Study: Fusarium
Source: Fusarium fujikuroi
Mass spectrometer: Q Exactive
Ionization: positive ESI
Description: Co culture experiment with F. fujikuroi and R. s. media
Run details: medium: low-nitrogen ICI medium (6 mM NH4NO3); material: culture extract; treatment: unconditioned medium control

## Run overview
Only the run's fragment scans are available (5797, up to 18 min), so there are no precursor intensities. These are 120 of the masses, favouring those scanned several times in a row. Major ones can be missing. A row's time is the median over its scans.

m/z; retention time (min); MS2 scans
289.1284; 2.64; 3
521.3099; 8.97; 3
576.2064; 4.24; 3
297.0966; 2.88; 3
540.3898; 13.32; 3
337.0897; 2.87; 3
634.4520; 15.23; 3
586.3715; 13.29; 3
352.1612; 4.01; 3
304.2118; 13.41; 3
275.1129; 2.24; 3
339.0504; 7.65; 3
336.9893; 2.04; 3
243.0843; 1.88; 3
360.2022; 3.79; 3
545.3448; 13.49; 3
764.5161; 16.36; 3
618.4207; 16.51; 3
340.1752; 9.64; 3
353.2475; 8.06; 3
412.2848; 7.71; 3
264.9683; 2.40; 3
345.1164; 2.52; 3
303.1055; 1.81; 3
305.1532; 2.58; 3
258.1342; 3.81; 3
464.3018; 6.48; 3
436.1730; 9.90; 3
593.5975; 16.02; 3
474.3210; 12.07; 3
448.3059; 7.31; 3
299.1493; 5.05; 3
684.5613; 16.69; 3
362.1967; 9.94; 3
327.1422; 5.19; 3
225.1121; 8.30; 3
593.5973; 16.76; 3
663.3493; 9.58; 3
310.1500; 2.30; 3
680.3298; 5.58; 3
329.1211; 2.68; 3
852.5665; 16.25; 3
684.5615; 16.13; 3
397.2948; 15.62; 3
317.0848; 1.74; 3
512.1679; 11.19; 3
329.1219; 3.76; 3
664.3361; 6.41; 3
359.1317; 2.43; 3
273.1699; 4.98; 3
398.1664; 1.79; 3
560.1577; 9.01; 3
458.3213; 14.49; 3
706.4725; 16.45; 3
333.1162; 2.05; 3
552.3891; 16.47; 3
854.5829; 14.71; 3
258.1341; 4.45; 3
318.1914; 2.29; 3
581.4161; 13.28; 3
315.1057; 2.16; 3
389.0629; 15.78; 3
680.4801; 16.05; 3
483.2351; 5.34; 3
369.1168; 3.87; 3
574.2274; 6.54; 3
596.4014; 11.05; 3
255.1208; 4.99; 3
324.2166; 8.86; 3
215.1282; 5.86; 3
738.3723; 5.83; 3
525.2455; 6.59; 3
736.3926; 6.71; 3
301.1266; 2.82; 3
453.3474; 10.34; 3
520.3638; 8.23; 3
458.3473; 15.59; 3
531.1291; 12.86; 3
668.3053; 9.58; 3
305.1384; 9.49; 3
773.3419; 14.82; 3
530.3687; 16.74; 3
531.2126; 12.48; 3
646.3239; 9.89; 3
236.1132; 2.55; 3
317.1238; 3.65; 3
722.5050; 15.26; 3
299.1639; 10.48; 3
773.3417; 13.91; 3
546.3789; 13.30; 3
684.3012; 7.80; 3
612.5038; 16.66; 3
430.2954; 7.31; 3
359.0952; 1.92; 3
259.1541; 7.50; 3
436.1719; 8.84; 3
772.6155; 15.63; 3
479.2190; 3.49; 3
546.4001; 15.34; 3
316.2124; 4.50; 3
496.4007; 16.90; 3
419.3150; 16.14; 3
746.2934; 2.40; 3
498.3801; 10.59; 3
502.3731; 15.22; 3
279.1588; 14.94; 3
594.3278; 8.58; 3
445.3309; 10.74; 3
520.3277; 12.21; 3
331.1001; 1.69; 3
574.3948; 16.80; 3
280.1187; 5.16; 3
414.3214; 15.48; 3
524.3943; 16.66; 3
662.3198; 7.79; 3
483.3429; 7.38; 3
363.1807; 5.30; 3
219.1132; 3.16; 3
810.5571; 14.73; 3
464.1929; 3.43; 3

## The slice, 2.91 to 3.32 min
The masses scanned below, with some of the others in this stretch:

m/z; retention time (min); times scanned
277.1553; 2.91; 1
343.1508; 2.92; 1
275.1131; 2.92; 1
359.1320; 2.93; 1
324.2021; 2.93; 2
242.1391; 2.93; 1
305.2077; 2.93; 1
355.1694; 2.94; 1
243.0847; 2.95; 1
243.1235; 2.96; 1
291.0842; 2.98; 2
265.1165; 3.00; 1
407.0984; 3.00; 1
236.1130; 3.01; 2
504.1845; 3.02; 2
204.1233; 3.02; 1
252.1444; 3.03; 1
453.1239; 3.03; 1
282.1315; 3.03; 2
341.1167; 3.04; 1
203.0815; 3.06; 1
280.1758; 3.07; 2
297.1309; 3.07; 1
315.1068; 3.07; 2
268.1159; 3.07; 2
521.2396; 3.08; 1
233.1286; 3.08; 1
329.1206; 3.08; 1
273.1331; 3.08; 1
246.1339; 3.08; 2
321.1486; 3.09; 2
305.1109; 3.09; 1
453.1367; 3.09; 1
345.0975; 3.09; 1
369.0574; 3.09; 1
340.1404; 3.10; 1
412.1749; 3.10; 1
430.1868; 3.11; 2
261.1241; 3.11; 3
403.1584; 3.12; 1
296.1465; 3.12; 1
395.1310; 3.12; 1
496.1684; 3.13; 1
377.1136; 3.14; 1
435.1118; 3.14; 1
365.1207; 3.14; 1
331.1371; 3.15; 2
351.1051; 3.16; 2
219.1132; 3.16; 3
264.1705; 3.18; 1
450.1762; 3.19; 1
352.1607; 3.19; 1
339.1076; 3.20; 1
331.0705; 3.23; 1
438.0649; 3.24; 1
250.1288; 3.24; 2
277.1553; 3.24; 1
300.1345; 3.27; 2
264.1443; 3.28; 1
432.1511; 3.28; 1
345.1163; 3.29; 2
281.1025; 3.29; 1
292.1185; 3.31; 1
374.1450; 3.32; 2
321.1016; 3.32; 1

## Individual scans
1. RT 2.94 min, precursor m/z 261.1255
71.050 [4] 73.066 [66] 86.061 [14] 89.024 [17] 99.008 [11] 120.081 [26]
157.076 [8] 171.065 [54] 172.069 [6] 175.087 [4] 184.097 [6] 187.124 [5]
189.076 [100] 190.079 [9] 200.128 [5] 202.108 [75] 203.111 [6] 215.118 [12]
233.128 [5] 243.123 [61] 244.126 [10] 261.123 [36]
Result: Low-mass fragments fit 120.081 C8H10N+, 99.008 C4H3O3+, 89.024 C3H5O3+, 86.061 C4H8NO+, 73.066 C4H9O+.

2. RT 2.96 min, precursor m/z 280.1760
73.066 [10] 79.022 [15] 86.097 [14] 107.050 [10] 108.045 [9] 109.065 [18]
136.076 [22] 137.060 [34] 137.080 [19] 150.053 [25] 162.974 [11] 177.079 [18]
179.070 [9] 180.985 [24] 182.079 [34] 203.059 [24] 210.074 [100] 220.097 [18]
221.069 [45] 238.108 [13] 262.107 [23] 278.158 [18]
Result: Ion formula probably C12H26NO6+. A better scan would help confirm this. Much of the strong signal is not assigned to this ion.

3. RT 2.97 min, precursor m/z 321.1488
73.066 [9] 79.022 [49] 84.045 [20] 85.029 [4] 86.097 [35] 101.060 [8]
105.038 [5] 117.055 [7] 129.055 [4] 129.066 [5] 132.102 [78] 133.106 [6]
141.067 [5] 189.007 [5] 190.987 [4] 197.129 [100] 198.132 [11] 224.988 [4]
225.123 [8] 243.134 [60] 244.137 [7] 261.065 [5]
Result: Low-mass fragments fit 129.066 C5H9N2O2+, 117.055 C5H9O3+, 101.060 C5H9O2+, 86.097 C5H12N+, 84.045 C4H6NO+, 73.066 C4H9O+.

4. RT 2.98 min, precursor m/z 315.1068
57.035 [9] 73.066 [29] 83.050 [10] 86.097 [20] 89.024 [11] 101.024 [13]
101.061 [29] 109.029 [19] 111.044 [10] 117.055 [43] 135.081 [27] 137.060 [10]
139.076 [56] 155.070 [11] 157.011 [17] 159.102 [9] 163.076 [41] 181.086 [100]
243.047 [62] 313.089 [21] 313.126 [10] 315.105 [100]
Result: Losses from the precursor: C6H8O6 to 139.076. Low-mass fragments fit 159.102 C8H15O3+, 117.055 C5H9O3+, 101.061 C5H9O2+, 101.024 C4H5O3+, 89.024 C3H5O3+, 86.097 C5H12N+, 83.050 C5H7O+, 73.066 C4H9O+, 57.035 C3H5O+.

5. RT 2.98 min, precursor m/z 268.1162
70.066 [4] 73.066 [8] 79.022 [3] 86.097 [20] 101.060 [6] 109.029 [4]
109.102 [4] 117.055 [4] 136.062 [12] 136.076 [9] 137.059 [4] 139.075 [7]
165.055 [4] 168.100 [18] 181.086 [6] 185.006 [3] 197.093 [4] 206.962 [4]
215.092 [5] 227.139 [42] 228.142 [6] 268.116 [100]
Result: Losses from the precursor: C5H7NO3 to 139.075. Low-mass fragments fit 117.055 C5H9O3+, 109.102 C8H13+, 101.060 C5H9O2+, 86.097 C5H12N+, 73.066 C4H9O+, 70.066 C4H8N+.

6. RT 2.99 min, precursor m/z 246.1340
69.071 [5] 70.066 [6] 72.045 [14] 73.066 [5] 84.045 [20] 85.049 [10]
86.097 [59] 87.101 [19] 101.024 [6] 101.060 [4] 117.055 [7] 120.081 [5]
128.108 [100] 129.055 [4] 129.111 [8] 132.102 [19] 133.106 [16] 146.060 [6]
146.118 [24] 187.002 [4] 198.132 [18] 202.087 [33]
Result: Ion formula probably C11H20NO5+. A better scan would help confirm this.
Peak assignments: m/z 146.118 C7H16NO2+ | m/z 146.060 C9H8NO+ | m/z 132.102 C6H14NO2+ | m/z 128.108 C7H14NO+ | m/z 120.081 C8H10N+ | m/z 117.055 C5H9O3+ | m/z 101.024 C4H5O3+ | m/z 86.097 C5H12N+ | m/z 84.045 C4H6NO+ | m/z 73.066 C4H9O+ | m/z 72.045 C3H6NO+ | m/z 70.066 C4H8N+ | m/z 69.071 C5H9+

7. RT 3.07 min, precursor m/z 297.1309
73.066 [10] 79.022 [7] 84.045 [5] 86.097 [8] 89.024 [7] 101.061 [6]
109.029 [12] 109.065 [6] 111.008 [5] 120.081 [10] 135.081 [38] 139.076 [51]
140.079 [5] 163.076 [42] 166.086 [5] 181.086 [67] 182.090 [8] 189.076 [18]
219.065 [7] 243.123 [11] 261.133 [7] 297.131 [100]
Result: Low-mass fragments fit 120.081 C8H10N+, 109.065 C7H9O+, 101.061 C5H9O2+, 89.024 C3H5O3+, 86.097 C5H12N+, 84.045 C4H6NO+, 73.066 C4H9O+.

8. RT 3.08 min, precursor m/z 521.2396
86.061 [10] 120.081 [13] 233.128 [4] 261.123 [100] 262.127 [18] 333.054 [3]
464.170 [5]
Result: Composition C28H33N4O6+; not identified further. Class: Carboxylic acids and derivatives.
Peak assignments: m/z 261.123 C14H17N2O3+ | m/z 120.081 C8H10N+ | m/z 86.061 C4H8NO+

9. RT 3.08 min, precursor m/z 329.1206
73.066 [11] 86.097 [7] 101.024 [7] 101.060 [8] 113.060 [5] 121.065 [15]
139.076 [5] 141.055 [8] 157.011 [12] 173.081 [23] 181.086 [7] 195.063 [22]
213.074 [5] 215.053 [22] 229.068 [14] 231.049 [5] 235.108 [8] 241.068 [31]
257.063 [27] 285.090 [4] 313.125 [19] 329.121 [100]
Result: Low-mass fragments fit 101.060 C5H9O2+, 101.024 C4H5O3+, 86.097 C5H12N+, 73.066 C4H9O+.

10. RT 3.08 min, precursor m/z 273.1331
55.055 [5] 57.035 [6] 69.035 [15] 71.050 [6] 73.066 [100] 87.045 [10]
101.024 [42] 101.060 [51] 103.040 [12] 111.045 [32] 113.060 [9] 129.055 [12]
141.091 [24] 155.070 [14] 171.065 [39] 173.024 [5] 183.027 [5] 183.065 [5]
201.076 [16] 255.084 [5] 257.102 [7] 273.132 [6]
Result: Losses from the precursor: C5H8O4 to 141.091. Ranked ion formulas (unconfirmed): C13H21O6+ 0.84. The first would be C13H20O6 as [M+H]+. Under C13H21O6+: fragments: 257.102 C12H17O6+, 201.076 C9H13O5+, 183.065 C9H11O4+, 171.065 C8H11O4+, 155.070 C8H11O3+, 141.091 C8H13O2+, 129.055 C6H9O3+, 113.060 C6H9O2+, 111.045 C6H7O2+, 103.040 C4H7O3+, 101.060 C5H9O2+, 101.024 C4H5O3+, 87.045 C4H7O2+, 73.066 C4H9O+, 71.050 C4H7O+, 69.035 C4H5O+, 57.035 C3H5O+, 55.055 C4H7+.

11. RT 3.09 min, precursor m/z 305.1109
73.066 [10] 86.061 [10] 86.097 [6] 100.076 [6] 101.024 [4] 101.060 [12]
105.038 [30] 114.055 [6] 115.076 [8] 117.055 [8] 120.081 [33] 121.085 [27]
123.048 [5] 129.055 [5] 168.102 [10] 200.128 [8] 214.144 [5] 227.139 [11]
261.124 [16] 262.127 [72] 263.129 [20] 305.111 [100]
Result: Low-mass fragments fit 129.055 C6H9O3+, 120.081 C8H10N+, 117.055 C5H9O3+, 114.055 C5H8NO2+, 101.060 C5H9O2+, 101.024 C4H5O3+, 100.076 C5H10NO+, 86.097 C5H12N+, 86.061 C4H8NO+, 73.066 C4H9O+.

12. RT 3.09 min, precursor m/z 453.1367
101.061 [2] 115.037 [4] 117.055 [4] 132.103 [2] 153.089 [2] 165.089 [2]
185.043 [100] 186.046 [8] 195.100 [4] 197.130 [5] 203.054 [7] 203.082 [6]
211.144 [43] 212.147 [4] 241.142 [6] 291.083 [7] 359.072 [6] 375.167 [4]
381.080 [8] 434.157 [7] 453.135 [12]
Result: Ion C19H26NaO11+, likely [M+Na]+ of C19H26O11; structure open.
Peak assignments: m/z 453.135 C19H26NaO11+ (precursor) | m/z 381.080 C15H18NaO10+ (C4H8O lost) | m/z 291.083 C13H16NaO6+ | m/z 241.142 C11H22NaO4+ | m/z 203.054 C6H12NaO6+ | m/z 195.100 C9H16NaO3+ | m/z 185.043 C6H10NaO5+ | m/z 117.055 C5H9O3+

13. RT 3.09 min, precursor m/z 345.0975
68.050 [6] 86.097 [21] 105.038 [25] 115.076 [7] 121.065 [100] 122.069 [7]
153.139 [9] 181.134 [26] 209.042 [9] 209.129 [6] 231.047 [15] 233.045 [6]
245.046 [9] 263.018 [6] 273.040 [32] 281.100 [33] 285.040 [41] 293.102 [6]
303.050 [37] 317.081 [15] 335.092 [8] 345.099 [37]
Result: Losses from the precursor: C3H6 to 303.050. Low-mass fragments fit 153.139 C9H17N2+, 86.097 C5H12N+, 68.050 C4H6N+.

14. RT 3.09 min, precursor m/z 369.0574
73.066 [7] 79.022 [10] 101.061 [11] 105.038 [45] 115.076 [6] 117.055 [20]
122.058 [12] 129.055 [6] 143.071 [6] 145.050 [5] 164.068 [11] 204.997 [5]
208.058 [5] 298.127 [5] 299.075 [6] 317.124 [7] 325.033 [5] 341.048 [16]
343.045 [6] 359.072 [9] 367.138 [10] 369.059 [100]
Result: Composition C17H14NaO8+; not identified further. This ion alone may not settle the call.

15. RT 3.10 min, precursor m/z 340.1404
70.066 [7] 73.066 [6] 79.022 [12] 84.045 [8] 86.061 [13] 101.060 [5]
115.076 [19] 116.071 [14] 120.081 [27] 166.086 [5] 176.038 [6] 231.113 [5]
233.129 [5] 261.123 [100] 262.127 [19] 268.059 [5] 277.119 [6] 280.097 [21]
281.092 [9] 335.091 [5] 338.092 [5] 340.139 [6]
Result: Low-mass fragments fit 120.081 C8H10N+, 116.071 C5H10NO2+, 86.061 C4H8NO+, 84.045 C4H6NO+, 73.066 C4H9O+, 70.066 C4H8N+.

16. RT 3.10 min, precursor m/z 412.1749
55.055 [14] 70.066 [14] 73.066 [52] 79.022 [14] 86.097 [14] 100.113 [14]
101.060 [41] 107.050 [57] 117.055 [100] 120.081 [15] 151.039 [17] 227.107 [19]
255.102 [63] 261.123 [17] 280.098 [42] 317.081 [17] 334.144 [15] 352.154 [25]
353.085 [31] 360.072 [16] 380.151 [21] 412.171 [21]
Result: Ion formula probably C23H26NO6+.
Peak assignments: m/z 380.151 C22H22NO5+ (CH4O lost) | m/z 352.154 C21H22NO4+ (C2H4O2 lost) | m/z 334.144 C21H20NO3+ (C2H6O3 lost) | m/z 317.081 C20H13O4+ | m/z 280.098 C17H14NO3+ | m/z 255.102 C16H15O3+ | m/z 227.107 C15H15O2+ | m/z 151.039 C8H7O3+ | m/z 120.081 C8H10N+ | m/z 117.055 C5H9O3+ | m/z 107.050 C7H7O+ | m/z 101.060 C5H9O2+ | m/z 100.113 C6H14N+ | m/z 86.097 C5H12N+ | m/z 73.066 C4H9O+ | m/z 70.066 C4H8N+ | m/z 55.055 C4H7+

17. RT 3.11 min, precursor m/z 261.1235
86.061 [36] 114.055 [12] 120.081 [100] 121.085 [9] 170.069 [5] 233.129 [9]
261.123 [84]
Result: [M+H]+ of C14H16N2O3. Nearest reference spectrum cyclo(Phe-4-Hyp), c1cccc(CC2NC(=O)C3CC(O)CN3C2=O)c1; the fit is partial, so an isomer is as likely. The spectrum does not separate it from cyclo(-L-Phe-D-6-Hyp) (O=C1C(Cc2ccccc2)NC(=O)C2(O)CCCN12). (Carboxylic acids and derivatives).
Peak assignments: m/z 261.123 C14H17N2O3+ (precursor) | m/z 233.129 C13H17N2O2+ (CO lost) | m/z 120.081 C8H10N+ | m/z 114.055 C5H8NO2+

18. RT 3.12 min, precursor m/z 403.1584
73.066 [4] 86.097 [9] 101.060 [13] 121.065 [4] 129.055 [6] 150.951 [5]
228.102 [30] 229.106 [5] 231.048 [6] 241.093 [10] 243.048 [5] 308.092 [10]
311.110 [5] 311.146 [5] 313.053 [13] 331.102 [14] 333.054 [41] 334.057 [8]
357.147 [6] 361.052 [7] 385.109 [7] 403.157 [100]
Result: Reads as calcium adduct ion (CaC16H31N2O5S+).

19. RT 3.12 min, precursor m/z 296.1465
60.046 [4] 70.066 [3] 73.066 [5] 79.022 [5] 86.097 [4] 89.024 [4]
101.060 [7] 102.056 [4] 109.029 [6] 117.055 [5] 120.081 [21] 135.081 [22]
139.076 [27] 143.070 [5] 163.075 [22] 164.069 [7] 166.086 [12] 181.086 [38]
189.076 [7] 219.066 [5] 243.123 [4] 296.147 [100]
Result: Low-mass fragments fit 120.081 C8H10N+, 117.055 C5H9O3+, 102.056 C4H8NO2+, 101.060 C5H9O2+, 89.024 C3H5O3+, 86.097 C5H12N+, 73.066 C4H9O+, 70.066 C4H8N+, 60.046 C2H6NO+.

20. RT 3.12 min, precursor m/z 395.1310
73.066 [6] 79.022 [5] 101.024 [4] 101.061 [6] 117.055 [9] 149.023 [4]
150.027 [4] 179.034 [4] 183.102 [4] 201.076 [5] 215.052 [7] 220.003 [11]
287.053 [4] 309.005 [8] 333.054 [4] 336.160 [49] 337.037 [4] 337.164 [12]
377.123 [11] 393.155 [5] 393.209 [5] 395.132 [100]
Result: Ion formula probably C17H24NaO9+.

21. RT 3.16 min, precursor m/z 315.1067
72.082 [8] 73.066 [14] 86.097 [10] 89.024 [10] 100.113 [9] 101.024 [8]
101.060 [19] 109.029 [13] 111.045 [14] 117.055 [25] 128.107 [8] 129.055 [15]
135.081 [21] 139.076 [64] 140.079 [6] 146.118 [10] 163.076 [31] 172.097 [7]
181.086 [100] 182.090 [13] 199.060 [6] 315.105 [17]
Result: Losses from the precursor: C6H8O6 to 139.076. Low-mass fragments fit 117.055 C5H9O3+, 111.045 C6H7O2+, 109.029 C6H5O2+, 101.060 C5H9O2+, 101.024 C4H5O3+, 100.113 C6H14N+, 89.024 C3H5O3+, 86.097 C5H12N+, 73.066 C4H9O+, 72.082 C4H10N+.

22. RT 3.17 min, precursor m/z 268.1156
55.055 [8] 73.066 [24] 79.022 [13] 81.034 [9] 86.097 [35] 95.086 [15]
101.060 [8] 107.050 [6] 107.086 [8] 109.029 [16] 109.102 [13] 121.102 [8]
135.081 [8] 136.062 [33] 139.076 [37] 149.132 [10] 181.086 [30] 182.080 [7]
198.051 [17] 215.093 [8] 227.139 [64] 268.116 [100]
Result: Ion C11H19NNaO5+, likely [M+Na]+ of C11H19NO5; structure open. This ion alone may not settle the call.
Peak assignments: m/z 268.116 C11H19NNaO5+ (precursor) | m/z 215.093 C10H15O5+ (CH4NNa lost) | m/z 182.080 C7H13NNaO3+ (C4H6O2 lost) | m/z 181.086 C10H13O3+ | m/z 139.076 C8H11O2+ | m/z 135.081 C9H11O+ | m/z 121.102 C9H13+ | m/z 109.102 C8H13+ | m/z 109.029 C6H5O2+ | m/z 107.086 C8H11+ | m/z 107.050 C7H7O+ | m/z 101.060 C5H9O2+ | m/z 95.086 C7H11+ | m/z 86.097 C5H12N+ | m/z 81.034 C5H5O+ | m/z 73.066 C4H9O+ | m/z 55.055 C4H7+

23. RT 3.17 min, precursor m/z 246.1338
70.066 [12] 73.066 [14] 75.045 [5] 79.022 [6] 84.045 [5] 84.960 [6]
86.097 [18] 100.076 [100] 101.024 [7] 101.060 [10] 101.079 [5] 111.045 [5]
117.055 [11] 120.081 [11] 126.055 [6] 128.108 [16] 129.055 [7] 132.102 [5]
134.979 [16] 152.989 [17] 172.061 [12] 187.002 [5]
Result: Elutes with scan 22, and the two masses fit one molecule, C11H19NO5, as [M+Na]+ there and [M+H]+ here. The ion is then C11H20NO5+.
Peak assignments: m/z 172.061 C7H10NO4+ (C4H10O lost) | m/z 132.102 C6H14NO2+ | m/z 129.055 C6H9O3+ | m/z 128.108 C7H14NO+ | m/z 126.055 C6H8NO2+ | m/z 120.081 C8H10N+ | m/z 117.055 C5H9O3+ | m/z 111.045 C6H7O2+ | m/z 101.060 C5H9O2+ | m/z 101.024 C4H5O3+ | m/z 100.076 C5H10NO+ | m/z 86.097 C5H12N+ | m/z 84.045 C4H6NO+ | m/z 75.045 C3H7O2+ | m/z 73.066 C4H9O+ | m/z 70.066 C4H8N+

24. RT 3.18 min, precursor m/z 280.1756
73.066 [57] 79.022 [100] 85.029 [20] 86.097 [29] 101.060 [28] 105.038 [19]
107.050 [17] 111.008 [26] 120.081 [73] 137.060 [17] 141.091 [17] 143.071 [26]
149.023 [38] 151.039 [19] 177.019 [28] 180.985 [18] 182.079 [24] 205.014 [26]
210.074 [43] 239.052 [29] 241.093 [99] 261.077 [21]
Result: Ion formula probably C12H26NO6+. A better scan would help confirm this.
Peak assignments: m/z 151.039 C8H7O3+ | m/z 143.071 C7H11O3+ | m/z 141.091 C8H13O2+ | m/z 137.060 C8H9O2+ | m/z 111.008 C5H3O3+ | m/z 107.050 C7H7O+ | m/z 101.060 C5H9O2+ | m/z 85.029 C4H5O2+ | m/z 73.066 C4H9O+

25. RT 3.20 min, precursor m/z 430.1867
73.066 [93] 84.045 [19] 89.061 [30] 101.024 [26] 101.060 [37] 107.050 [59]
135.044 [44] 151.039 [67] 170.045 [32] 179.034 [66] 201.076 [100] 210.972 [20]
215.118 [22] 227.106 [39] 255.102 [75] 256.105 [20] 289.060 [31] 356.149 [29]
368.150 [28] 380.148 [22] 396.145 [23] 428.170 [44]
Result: Ion formula probably C23H28NO7+.
Peak assignments: m/z 396.145 C22H22NO6+ | m/z 368.150 C21H22NO5+ (C2H6O2 lost) | m/z 356.149 C20H22NO5+ (C3H6O2 lost) | m/z 289.060 C14H11NO6+• | m/z 255.102 C16H15O3+ | m/z 201.076 C9H13O5+ | m/z 179.034 C9H7O4+ | m/z 170.045 C7H8NO4+ | m/z 151.039 C8H7O3+ | m/z 135.044 C8H7O2+ | m/z 107.050 C7H7O+ | m/z 101.060 C5H9O2+ | m/z 101.024 C4H5O3+ | m/z 89.061 C4H9O2+ | m/z 84.045 C4H6NO+ | m/z 73.066 C4H9O+

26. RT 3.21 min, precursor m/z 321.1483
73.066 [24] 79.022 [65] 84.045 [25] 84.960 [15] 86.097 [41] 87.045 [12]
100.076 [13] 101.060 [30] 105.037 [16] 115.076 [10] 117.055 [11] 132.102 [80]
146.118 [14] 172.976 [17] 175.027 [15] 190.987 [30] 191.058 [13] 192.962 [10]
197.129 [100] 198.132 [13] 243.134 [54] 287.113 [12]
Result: Low-mass fragments fit 117.055 C5H9O3+, 101.060 C5H9O2+, 100.076 C5H10NO+, 87.045 C4H7O2+, 86.097 C5H12N+, 84.045 C4H6NO+, 73.066 C4H9O+. Ranked ion formulas (unconfirmed): C13H25N2O5S+ 0.11.

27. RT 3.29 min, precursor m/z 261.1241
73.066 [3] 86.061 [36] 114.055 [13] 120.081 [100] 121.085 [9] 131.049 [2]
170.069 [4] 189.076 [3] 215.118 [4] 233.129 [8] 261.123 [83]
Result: Ion C14H17N2O3+, likely [M+H]+ of C14H16N2O3; structure open. Class: Carboxylic acids and derivatives.
Peak assignments: m/z 261.123 C14H17N2O3+ (precursor) | m/z 233.129 C13H17N2O2+ (CO lost) | m/z 215.118 C13H15N2O+ (CH2O2 lost) | m/z 120.081 C8H10N+ | m/z 114.055 C5H8NO2+ | m/z 86.061 C4H8NO+
Structure candidates for C14H16N2O3 [M+H]+, most likely first: cyclo(Phe-4-Hyp), O=C1C(Cc2ccccc2)N=C(O)C2CC(O)CN12 21% | cyclo(-L-Phe-D-6-Hyp), O=C1C(Cc2ccccc2)N=C(O)C2(O)CCCN12 16% | other 63%

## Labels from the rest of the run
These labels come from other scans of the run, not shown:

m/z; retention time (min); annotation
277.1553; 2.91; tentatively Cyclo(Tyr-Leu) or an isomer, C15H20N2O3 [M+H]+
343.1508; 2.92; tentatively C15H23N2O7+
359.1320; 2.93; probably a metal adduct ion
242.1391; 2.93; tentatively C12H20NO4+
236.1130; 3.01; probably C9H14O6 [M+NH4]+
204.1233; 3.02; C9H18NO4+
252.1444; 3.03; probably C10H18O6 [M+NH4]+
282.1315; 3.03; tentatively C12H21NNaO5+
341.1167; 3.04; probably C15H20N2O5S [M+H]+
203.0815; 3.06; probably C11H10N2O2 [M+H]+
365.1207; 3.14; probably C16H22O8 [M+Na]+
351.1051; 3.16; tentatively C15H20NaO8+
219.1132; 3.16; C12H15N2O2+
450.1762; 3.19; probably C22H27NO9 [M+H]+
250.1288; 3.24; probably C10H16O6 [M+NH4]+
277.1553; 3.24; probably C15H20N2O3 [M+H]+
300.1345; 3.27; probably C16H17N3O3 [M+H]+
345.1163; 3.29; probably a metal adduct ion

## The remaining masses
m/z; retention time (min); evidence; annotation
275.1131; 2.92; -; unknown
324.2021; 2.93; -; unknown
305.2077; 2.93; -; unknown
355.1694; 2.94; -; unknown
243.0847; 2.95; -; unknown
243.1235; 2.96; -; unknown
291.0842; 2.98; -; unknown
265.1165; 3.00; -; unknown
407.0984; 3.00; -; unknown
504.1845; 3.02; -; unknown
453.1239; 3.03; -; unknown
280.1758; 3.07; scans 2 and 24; tentatively C12H26NO6+ (the spectrum may be mixed)
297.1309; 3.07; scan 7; unknown
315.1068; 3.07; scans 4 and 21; unknown
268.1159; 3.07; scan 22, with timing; probably [M+Na]+ of the molecule that gives 246.1339 (C11H19NO5)
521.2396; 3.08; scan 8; C28H33N4O6+
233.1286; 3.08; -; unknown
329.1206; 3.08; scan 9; unknown
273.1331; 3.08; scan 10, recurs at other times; unknown (perhaps background, or a peak's tail)
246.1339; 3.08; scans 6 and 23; probably C11H19NO5 [M+H]+
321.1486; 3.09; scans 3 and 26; unknown
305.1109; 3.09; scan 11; unknown
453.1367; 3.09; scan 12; probably C19H26O11 [M+Na]+
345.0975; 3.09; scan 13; unknown
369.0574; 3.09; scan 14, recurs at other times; probably C17H14NaO8+ (perhaps background, or a peak's tail)
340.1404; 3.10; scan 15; unknown
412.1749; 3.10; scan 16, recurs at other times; tentatively C23H26NO6+ (perhaps background, or a peak's tail)
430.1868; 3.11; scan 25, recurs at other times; tentatively C23H28NO7+ (perhaps background, or a peak's tail)
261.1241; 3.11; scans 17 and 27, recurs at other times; tentatively cyclo(Phe-4-Hyp) or an isomer, C14H16N2O3 [M+H]+ (perhaps background, or a peak's tail)
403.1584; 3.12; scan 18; probably a calcium adduct ion
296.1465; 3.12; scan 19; unknown
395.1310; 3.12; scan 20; tentatively C17H24NaO9+
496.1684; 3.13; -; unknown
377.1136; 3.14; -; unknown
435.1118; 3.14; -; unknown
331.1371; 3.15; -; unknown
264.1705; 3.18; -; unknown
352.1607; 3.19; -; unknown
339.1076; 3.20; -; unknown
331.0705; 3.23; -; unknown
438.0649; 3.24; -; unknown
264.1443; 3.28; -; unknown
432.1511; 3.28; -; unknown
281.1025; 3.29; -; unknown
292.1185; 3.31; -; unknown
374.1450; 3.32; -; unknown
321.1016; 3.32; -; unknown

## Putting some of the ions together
- At 3.08 min, 2 masses probably come from one molecule, C11H19NO5: 246.1339 [M+H]+ and 268.1159 [M+Na]+.